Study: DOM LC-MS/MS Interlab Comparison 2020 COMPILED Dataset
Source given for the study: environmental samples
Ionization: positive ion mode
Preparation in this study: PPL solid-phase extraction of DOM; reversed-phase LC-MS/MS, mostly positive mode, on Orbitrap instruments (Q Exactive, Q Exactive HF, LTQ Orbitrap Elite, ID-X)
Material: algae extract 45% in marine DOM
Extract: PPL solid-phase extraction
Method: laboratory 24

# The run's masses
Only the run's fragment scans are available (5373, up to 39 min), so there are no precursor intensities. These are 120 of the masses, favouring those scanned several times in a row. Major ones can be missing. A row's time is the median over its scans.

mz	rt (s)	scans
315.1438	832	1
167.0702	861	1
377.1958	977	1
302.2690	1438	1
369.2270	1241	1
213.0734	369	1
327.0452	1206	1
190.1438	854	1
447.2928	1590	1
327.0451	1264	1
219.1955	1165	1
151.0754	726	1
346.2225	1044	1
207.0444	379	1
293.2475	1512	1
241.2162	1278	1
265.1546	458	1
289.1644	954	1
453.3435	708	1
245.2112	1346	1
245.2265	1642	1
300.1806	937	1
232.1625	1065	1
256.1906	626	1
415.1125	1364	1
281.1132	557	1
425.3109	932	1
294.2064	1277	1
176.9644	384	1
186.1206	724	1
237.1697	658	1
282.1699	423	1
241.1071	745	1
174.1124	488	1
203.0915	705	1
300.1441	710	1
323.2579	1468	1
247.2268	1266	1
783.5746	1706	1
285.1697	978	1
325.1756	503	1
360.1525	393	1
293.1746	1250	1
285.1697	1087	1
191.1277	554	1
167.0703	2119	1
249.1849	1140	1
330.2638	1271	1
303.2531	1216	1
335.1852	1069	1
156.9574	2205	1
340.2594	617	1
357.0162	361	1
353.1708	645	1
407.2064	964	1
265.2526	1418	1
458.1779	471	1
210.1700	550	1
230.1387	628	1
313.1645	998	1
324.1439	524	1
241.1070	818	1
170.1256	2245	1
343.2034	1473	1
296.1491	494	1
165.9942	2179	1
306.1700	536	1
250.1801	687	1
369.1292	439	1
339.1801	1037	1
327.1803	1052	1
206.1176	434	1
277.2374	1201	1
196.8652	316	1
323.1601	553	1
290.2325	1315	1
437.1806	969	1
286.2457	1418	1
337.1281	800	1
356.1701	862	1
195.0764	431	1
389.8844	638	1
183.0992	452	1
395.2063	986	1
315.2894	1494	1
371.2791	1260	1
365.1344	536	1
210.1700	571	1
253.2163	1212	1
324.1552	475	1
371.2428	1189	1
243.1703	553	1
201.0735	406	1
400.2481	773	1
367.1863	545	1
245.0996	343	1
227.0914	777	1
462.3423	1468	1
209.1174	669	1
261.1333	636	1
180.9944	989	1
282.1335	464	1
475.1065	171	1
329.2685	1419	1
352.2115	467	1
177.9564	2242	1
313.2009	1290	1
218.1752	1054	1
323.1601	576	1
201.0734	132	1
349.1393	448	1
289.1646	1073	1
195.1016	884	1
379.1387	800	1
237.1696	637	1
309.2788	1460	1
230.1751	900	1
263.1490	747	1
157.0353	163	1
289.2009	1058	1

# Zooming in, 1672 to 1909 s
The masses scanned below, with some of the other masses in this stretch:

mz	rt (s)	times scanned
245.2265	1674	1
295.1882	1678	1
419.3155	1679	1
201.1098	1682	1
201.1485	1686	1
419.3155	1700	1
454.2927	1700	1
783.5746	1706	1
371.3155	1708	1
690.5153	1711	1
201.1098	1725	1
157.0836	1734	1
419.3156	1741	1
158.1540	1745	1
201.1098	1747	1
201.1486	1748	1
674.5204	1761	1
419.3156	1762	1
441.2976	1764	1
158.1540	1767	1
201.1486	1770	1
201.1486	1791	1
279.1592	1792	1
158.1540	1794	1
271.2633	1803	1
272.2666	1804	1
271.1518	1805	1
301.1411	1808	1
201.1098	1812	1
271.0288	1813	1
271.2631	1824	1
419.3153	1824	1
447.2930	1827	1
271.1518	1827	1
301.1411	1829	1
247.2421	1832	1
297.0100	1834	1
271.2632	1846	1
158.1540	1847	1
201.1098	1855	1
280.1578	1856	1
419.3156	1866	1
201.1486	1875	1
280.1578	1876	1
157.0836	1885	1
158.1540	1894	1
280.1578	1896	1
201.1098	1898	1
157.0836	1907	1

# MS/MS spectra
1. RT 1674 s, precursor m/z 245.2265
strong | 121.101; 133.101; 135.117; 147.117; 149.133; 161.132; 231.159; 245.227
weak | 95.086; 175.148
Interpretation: Composition C18H29+; not identified further.
Peaks: 245.227 = precursor; 175.148 = C13H19+; 161.132 = C12H17+; 149.133 = C11H17+; 147.117 = C11H15+; 135.117 = C10H15+; 133.101 = C10H13+; 121.101 = C9H13+; 95.086 = C7H11+
Ranked candidates for C18H30O [M+H-H2O]+: octadeca-7,9,12,15-tetraen-6-ol, CCC=CCC=CCC=CC=CC(O)CCCCC (0.40); octadeca-3,6,10,12-tetraen-9-ol, CCC=CCC=CCC(O)C=CC=CCCCCC (0.06); octadeca-4,6,9,12-tetraen-3-ol, CCCCCC=CCC=CCC=CC=CC(O)CC (0.04); none of these (0.50)

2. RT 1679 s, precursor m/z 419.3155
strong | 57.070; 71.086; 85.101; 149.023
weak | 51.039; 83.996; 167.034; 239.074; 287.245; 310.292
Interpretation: Formula candidates: C26H43O4+ 0.87. The first would be C26H42O4 as [M+H]+. If C26H43O4+: assigned product ions: 167.034 C8H7O4+, 149.023 C8H5O3+, 85.101 C6H13+, 71.086 C5H11+, 57.070 C4H9+. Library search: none.

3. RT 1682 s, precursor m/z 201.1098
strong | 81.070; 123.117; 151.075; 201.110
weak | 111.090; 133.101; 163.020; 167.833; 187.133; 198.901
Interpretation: Best ion formula, uncertain: C8H18NaO4+. The call may need more than this one scan.

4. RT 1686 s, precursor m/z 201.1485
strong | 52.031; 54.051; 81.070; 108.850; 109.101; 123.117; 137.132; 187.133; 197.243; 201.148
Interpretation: Likely formula C11H20O3 ([M+H]+, ion C11H21O3+).
Peaks: 201.148 = precursor; 187.133 = C10H19O3+; 137.132 = C10H17+; 123.117 = C9H15+; 109.101 = C8H13+; 81.070 = C6H9+

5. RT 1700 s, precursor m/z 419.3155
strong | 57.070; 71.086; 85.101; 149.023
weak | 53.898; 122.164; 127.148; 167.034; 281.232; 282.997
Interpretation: Formula candidates: C26H43O4+ 0.87. If C26H43O4+: fragment formulas: 167.034 C8H7O4+, 149.023 C8H5O3+, 127.148 C9H19+, 85.101 C6H13+, 71.086 C5H11+, 57.070 C4H9+. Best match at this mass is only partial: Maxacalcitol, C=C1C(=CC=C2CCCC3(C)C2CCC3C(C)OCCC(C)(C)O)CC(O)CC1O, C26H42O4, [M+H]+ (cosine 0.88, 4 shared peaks). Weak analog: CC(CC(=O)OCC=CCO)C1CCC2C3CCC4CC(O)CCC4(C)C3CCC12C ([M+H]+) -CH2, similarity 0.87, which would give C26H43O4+.

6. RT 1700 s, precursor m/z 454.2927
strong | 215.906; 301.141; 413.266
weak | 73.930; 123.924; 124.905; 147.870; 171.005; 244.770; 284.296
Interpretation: Best ion formula, uncertain: C21H45NO7P+. This scan alone may not settle the call.
Peaks: 413.266 = C19H42O7P+; 301.141 = C11H26O7P+; 284.296 = C18H38NO+; 171.005 = C3H8O6P+

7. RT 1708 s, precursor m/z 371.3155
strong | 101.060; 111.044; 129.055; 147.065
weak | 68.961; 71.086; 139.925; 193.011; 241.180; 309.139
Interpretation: [M+H]+ of C22H42O4. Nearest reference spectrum Di(2-ethylhexyl) adipate, CCCCC(CC)COC(=O)CCCCC(=O)OCC(CC)CCCC; the fit is partial, so an isomer is as likely. Class: Lipids and lipid-like molecules / Fatty Acyls.
Peaks: 241.180 = C14H25O3+; 147.065 = C6H11O4+; 129.055 = C6H9O3+; 111.044 = C6H7O2+; 101.060 = C5H9O2+; 71.086 = C5H11+

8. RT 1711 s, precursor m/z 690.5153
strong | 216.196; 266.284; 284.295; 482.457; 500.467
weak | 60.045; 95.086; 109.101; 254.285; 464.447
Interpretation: Composition C37H72NO10+; not identified further. Likely class: Sphingolipids.
Peaks: 500.467 = C30H62NO4+; 482.457 = C30H60NO3+; 464.447 = C30H58NO2+; 284.295 = C18H38NO+; 266.284 = C18H36N+; 254.285 = C17H36N+; 216.196 = C12H26NO2+

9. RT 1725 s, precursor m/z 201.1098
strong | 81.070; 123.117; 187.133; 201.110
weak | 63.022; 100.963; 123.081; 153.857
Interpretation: Best ion formula, uncertain: C8H18NaO4+. This scan alone may not settle the call.

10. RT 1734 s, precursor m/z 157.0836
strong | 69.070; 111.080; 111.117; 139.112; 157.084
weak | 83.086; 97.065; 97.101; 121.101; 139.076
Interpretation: Likely formula C6H14O3 ([M+Na]+, ion C6H14NaO3+).

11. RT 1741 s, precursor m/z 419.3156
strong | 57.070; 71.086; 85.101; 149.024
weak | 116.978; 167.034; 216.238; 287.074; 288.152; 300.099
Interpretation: Formula candidates: C26H43O4+ 0.79. The first would be C26H42O4 as [M+H]+. If C26H43O4+: fragment formulas: 167.034 C8H7O4+, 149.024 C8H5O3+, 85.101 C6H13+, 71.086 C5H11+, 57.070 C4H9+. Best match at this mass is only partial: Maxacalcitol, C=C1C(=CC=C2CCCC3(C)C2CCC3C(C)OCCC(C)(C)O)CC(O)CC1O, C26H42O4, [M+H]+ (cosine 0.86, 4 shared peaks).

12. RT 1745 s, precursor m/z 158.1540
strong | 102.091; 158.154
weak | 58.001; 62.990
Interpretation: Likely formula C9H19NO ([M+H]+, ion C9H20NO+).
Peaks: 158.154 = precursor; 102.091 = C5H12NO+

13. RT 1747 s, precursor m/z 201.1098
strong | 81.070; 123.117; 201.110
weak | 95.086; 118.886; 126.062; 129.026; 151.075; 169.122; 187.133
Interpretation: Best ion formula, uncertain: C8H18NaO4+. The call may need more than this one scan.

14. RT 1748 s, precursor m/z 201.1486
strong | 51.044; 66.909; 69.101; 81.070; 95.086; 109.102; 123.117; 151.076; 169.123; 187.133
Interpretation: Likely formula C11H20O3 ([M+H]+, ion C11H21O3+).
Peaks: 187.133 = C10H19O3+; 169.123 = C10H17O2+; 123.117 = C9H15+; 109.102 = C8H13+; 95.086 = C7H11+; 81.070 = C6H9+

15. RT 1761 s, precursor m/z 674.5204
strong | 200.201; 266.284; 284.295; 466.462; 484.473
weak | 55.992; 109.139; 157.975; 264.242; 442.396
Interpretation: Likely formula C37H71NO9 ([M+H]+, ion C37H72NO9+). Likely class: Sphingolipids.
Peaks: 484.473 = C30H62NO3+; 466.462 = C30H60NO2+; 284.295 = C18H38NO+; 266.284 = C18H36N+; 200.201 = C12H26NO+

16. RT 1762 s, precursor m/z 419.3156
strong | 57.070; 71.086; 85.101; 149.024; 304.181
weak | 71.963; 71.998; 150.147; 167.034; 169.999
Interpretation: Formula candidates: C26H43O4+ 0.81. The first would be C26H42O4 as [M+H]+. If C26H43O4+: assigned ions: 167.034 C8H7O4+, 149.024 C8H5O3+, 85.101 C6H13+, 71.086 C5H11+, 57.070 C4H9+. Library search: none.

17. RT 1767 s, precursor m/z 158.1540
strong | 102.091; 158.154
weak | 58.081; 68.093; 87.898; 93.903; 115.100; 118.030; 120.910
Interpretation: Likely formula C9H19NO ([M+H]+, ion C9H20NO+).

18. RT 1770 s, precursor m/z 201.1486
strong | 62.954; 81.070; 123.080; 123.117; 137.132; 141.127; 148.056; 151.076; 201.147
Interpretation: Likely formula C11H20O3 ([M+H]+, ion C11H21O3+).
Peaks: 201.147 = precursor; 141.127 = C9H17O+; 137.132 = C10H17+; 123.117 = C9H15+; 123.080 = C8H11O+; 81.070 = C6H9+

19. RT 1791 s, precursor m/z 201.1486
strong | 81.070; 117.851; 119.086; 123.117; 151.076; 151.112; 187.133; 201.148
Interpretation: Likely formula C11H20O3 ([M+H]+, ion C11H21O3+).
Peaks: 201.148 = precursor; 187.133 = C10H19O3+; 151.112 = C10H15O+; 123.117 = C9H15+; 119.086 = C9H11+; 81.070 = C6H9+

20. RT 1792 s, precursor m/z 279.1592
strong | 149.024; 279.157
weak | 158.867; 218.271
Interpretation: Likely formula C16H22O4 ([M+H]+, ion C16H23O4+). Likely class: Benzene and substituted derivatives.
Peaks: 279.157 = precursor; 149.024 = C8H5O3+
Ranked candidates for C16H22O4 [M+H]+: Dibutyl phthalate, CCCCOC(=O)c1ccccc1C(=O)OCCCC (0.26); Octyl hydrogen phthalate, CCCCCCCCOC(=O)c1ccccc1C(=O)O (0.06); Diisobutyl phthalate, CC(C)COC(=O)c1ccccc1C(=O)OCC(C)C (0.06); none of these (0.62)

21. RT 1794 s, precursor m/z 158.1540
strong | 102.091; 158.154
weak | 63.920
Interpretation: Likely formula C9H19NO ([M+H]+, ion C9H20NO+). This scan alone may not settle the call.
Peaks: 158.154 = precursor; 102.091 = C5H12NO+

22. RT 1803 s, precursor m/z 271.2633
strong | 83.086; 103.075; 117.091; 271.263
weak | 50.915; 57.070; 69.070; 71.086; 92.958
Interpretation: Likely formula C17H34O2 ([M+H]+, ion C17H35O2+). Likely class: Fatty Acyls.
Peaks: 271.263 = precursor; 117.091 = C6H13O2+; 103.075 = C5H11O2+; 83.086 = C6H11+; 71.086 = C5H11+; 69.070 = C5H9+; 57.070 = C4H9+

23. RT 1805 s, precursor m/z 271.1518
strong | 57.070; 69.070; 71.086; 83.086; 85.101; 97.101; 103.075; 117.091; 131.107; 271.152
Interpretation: By mass alone: 131.107 C7H15O2+, 117.091 C6H13O2+, 103.075 C5H11O2+, 97.101 C7H13+, 85.101 C6H13+, 83.086 C6H11+, 71.086 C5H11+, 69.070 C5H9+, 57.070 C4H9+. Formula candidates: C12H24NaO5+ 0.15. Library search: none.

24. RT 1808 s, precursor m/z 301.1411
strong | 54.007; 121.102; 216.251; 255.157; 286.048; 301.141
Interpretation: Composition C16H22NaO4+; not identified further. This ion alone may not settle the call.

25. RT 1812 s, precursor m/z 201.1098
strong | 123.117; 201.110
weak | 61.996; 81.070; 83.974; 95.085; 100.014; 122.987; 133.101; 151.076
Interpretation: Best ion formula, uncertain: C8H18NaO4+. This scan alone may not settle the call.

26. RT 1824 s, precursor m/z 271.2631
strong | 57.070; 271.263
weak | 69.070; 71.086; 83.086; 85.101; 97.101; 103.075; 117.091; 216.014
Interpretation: Likely formula C17H34O2 ([M+H]+, ion C17H35O2+). Likely class: Fatty Acyls.
Peaks: 271.263 = precursor; 117.091 = C6H13O2+; 103.075 = C5H11O2+; 97.101 = C7H13+; 85.101 = C6H13+; 83.086 = C6H11+; 71.086 = C5H11+; 69.070 = C5H9+; 57.070 = C4H9+
Ranked candidates for C17H34O2 [M+H]+: Methyl hexadecanoate, CCCCCCCCCCCCCCCC(=O)OC (0.37); none of these (0.63)

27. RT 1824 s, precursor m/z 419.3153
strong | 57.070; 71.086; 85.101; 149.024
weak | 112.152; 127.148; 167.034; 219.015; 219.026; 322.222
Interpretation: Formula candidates: C26H43O4+ 0.81. If C26H43O4+: fragment formulas: 167.034 C8H7O4+, 149.024 C8H5O3+, 127.148 C9H19+, 85.101 C6H13+, 71.086 C5H11+, 57.070 C4H9+. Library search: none. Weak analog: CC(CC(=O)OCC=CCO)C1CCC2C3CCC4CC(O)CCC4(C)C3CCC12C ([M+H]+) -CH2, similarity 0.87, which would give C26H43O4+.

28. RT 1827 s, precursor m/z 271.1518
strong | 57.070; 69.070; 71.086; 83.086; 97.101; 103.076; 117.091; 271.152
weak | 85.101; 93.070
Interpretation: By mass alone: 117.091 C6H13O2+, 103.076 C5H11O2+, 97.101 C7H13+, 93.070 C7H9+, 85.101 C6H13+, 83.086 C6H11+, 71.086 C5H11+, 69.070 C5H9+, 57.070 C4H9+. Formula candidates: C12H24NaO5+ 0.22. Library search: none.

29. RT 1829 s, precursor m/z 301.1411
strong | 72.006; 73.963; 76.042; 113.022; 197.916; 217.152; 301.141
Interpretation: Composition C16H22NaO4+; not identified further. This ion alone may not settle the call.

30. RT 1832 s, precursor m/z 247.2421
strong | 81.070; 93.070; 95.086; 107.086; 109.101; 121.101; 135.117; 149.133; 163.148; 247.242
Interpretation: Composition C18H31+; not identified further.
Peaks: 247.242 = precursor; 163.148 = C12H19+; 149.133 = C11H17+; 135.117 = C10H15+; 121.101 = C9H13+; 109.101 = C8H13+; 107.086 = C8H11+; 95.086 = C7H11+; 93.070 = C7H9+; 81.070 = C6H9+

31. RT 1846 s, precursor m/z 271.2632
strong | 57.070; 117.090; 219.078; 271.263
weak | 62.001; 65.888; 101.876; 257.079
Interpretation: Likely formula C17H34O2 ([M+H]+, ion C17H35O2+).

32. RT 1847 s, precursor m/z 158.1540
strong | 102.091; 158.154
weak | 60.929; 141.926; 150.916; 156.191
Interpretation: Likely formula C9H19NO ([M+H]+, ion C9H20NO+).

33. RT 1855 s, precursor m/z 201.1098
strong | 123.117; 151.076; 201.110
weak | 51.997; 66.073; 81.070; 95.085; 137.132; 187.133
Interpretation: Best ion formula, uncertain: C8H18NaO4+. The call may need more than this one scan.

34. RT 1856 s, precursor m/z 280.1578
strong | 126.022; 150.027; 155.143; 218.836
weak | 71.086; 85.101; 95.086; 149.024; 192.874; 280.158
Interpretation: Likely formula C12H25NO4S ([M+H]+, ion C12H26NO4S+). Likely class: Fatty Acyls.
Peaks: 280.158 = precursor; 155.143 = C10H19O+; 126.022 = C2H8NO3S+; 95.086 = C7H11+; 85.101 = C6H13+; 71.086 = C5H11+

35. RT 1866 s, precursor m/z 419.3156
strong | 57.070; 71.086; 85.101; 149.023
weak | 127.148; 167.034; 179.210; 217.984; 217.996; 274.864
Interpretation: Formula candidates: C26H43O4+ 0.83. The first would be C26H42O4 as [M+H]+. If C26H43O4+: fragments: 167.034 C8H7O4+, 149.023 C8H5O3+, 127.148 C9H19+, 85.101 C6H13+, 71.086 C5H11+, 57.070 C4H9+. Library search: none. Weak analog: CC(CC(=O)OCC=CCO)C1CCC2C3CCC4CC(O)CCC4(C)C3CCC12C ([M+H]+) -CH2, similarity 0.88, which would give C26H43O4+.

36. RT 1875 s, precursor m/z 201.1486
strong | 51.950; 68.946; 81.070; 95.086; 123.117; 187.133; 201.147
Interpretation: Likely formula C11H20O3 ([M+H]+, ion C11H21O3+).
Peaks: 201.147 = precursor; 187.133 = C10H19O3+; 123.117 = C9H15+; 95.086 = C7H11+; 81.070 = C6H9+

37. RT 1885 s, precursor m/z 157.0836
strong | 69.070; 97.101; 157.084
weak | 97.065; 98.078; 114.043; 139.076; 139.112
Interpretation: Best ion formula, uncertain: C6H14NaO3+. The call may need more than this one scan.

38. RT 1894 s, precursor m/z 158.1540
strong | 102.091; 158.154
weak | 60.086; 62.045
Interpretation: Likely formula C9H19NO ([M+H]+, ion C9H20NO+).
Peaks: 158.154 = precursor; 102.091 = C5H12NO+

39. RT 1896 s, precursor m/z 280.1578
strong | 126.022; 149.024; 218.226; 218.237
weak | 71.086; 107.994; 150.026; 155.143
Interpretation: Likely Tau-C10:0, CCCCCCCCCC(=O)NCCS(=O)(=O)O or a close isomer (C12H25NO4S, [M+H]+). Likely class: Fatty Acyls.
Peaks: 155.143 = C10H19O+; 126.022 = C2H8NO3S+; 71.086 = C5H11+
Ranked candidates for C12H25NO4S [M+H]+: Tau-C10:0, CCCCCCCCCC(=O)NCCS(=O)(=O)O (0.31); none of these (0.69)

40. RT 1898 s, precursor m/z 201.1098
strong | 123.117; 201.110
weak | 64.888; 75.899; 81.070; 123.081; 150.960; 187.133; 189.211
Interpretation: Best ion formula, uncertain: C8H18NaO4+. The call may need more than this one scan.

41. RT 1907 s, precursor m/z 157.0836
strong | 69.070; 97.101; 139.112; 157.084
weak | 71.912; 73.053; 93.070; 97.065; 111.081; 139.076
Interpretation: Best ion formula, uncertain: C6H14NaO3+. The call may need more than this one scan.

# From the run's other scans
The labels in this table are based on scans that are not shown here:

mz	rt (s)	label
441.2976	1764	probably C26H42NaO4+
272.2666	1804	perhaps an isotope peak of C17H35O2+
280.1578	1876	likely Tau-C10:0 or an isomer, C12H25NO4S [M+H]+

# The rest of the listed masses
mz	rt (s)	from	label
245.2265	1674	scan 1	C18H29+
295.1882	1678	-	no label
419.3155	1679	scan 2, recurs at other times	no label (perhaps background, or a peak's tail)
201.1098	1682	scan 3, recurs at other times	tentatively C8H18NaO4+ (perhaps background, or a peak's tail)
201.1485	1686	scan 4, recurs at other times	probably C11H20O3 [M+H]+ (perhaps background, or a peak's tail)
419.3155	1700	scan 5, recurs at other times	no label (perhaps background, or a peak's tail)
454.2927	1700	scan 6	tentatively C21H45NO7P+
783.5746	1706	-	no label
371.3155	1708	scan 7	tentatively Di(2-ethylhexyl) adipate or an isomer, C22H42O4 [M+H]+, usually a lab contaminant
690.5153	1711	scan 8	C37H72NO10+
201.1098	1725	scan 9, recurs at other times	tentatively C8H18NaO4+ (perhaps background, or a peak's tail)
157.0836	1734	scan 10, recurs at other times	probably C6H14O3 [M+Na]+ (perhaps background, or a peak's tail)
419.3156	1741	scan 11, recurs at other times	no label (perhaps background, or a peak's tail)
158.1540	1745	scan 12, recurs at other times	probably C9H19NO [M+H]+ (perhaps background, or a peak's tail)
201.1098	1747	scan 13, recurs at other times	tentatively C8H18NaO4+ (perhaps background, or a peak's tail)
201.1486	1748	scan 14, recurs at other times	probably C11H20O3 [M+H]+ (perhaps background, or a peak's tail)
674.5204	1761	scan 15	probably C37H71NO9 [M+H]+
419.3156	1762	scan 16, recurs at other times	no label (perhaps background, or a peak's tail)
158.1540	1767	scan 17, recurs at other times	probably C9H19NO [M+H]+ (perhaps background, or a peak's tail)
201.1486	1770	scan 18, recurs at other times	probably C11H20O3 [M+H]+ (perhaps background, or a peak's tail)
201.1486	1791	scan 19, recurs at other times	probably C11H20O3 [M+H]+ (perhaps background, or a peak's tail)
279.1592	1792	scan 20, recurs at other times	probably C16H22O4 [M+H]+ (perhaps background, or a peak's tail)
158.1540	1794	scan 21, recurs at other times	probably C9H19NO [M+H]+ (perhaps background, or a peak's tail)
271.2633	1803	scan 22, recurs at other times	probably C17H34O2 [M+H]+ (perhaps background, or a peak's tail)
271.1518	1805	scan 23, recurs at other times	no label (perhaps background, or a peak's tail)
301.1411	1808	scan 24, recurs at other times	probably C16H22NaO4+ (perhaps background, or a peak's tail)
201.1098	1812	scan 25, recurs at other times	tentatively C8H18NaO4+ (perhaps background, or a peak's tail)
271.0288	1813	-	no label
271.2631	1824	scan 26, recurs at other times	probably C17H34O2 [M+H]+ (perhaps background, or a peak's tail)
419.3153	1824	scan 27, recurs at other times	no label (perhaps background, or a peak's tail)
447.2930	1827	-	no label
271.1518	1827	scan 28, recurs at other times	no label (perhaps background, or a peak's tail)
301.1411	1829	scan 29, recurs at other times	probably C16H22NaO4+ (perhaps background, or a peak's tail)
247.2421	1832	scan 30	C18H31+
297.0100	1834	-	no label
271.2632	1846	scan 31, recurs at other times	probably C17H34O2 [M+H]+ (perhaps background, or a peak's tail)
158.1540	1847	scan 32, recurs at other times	probably C9H19NO [M+H]+ (perhaps background, or a peak's tail)
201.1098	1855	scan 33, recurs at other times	tentatively C8H18NaO4+ (perhaps background, or a peak's tail)
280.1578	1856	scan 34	probably C12H25NO4S [M+H]+
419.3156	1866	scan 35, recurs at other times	no label (perhaps background, or a peak's tail)
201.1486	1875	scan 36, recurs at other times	probably C11H20O3 [M+H]+ (perhaps background, or a peak's tail)
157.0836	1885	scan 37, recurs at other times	tentatively C6H14NaO3+ (perhaps background, or a peak's tail)
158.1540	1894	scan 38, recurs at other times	probably C9H19NO [M+H]+ (perhaps background, or a peak's tail)
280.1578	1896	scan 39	likely Tau-C10:0 or an isomer, C12H25NO4S [M+H]+
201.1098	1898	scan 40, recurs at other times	tentatively C8H18NaO4+ (perhaps background, or a peak's tail)
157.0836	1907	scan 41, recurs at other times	tentatively C6H14NaO3+ (perhaps background, or a peak's tail)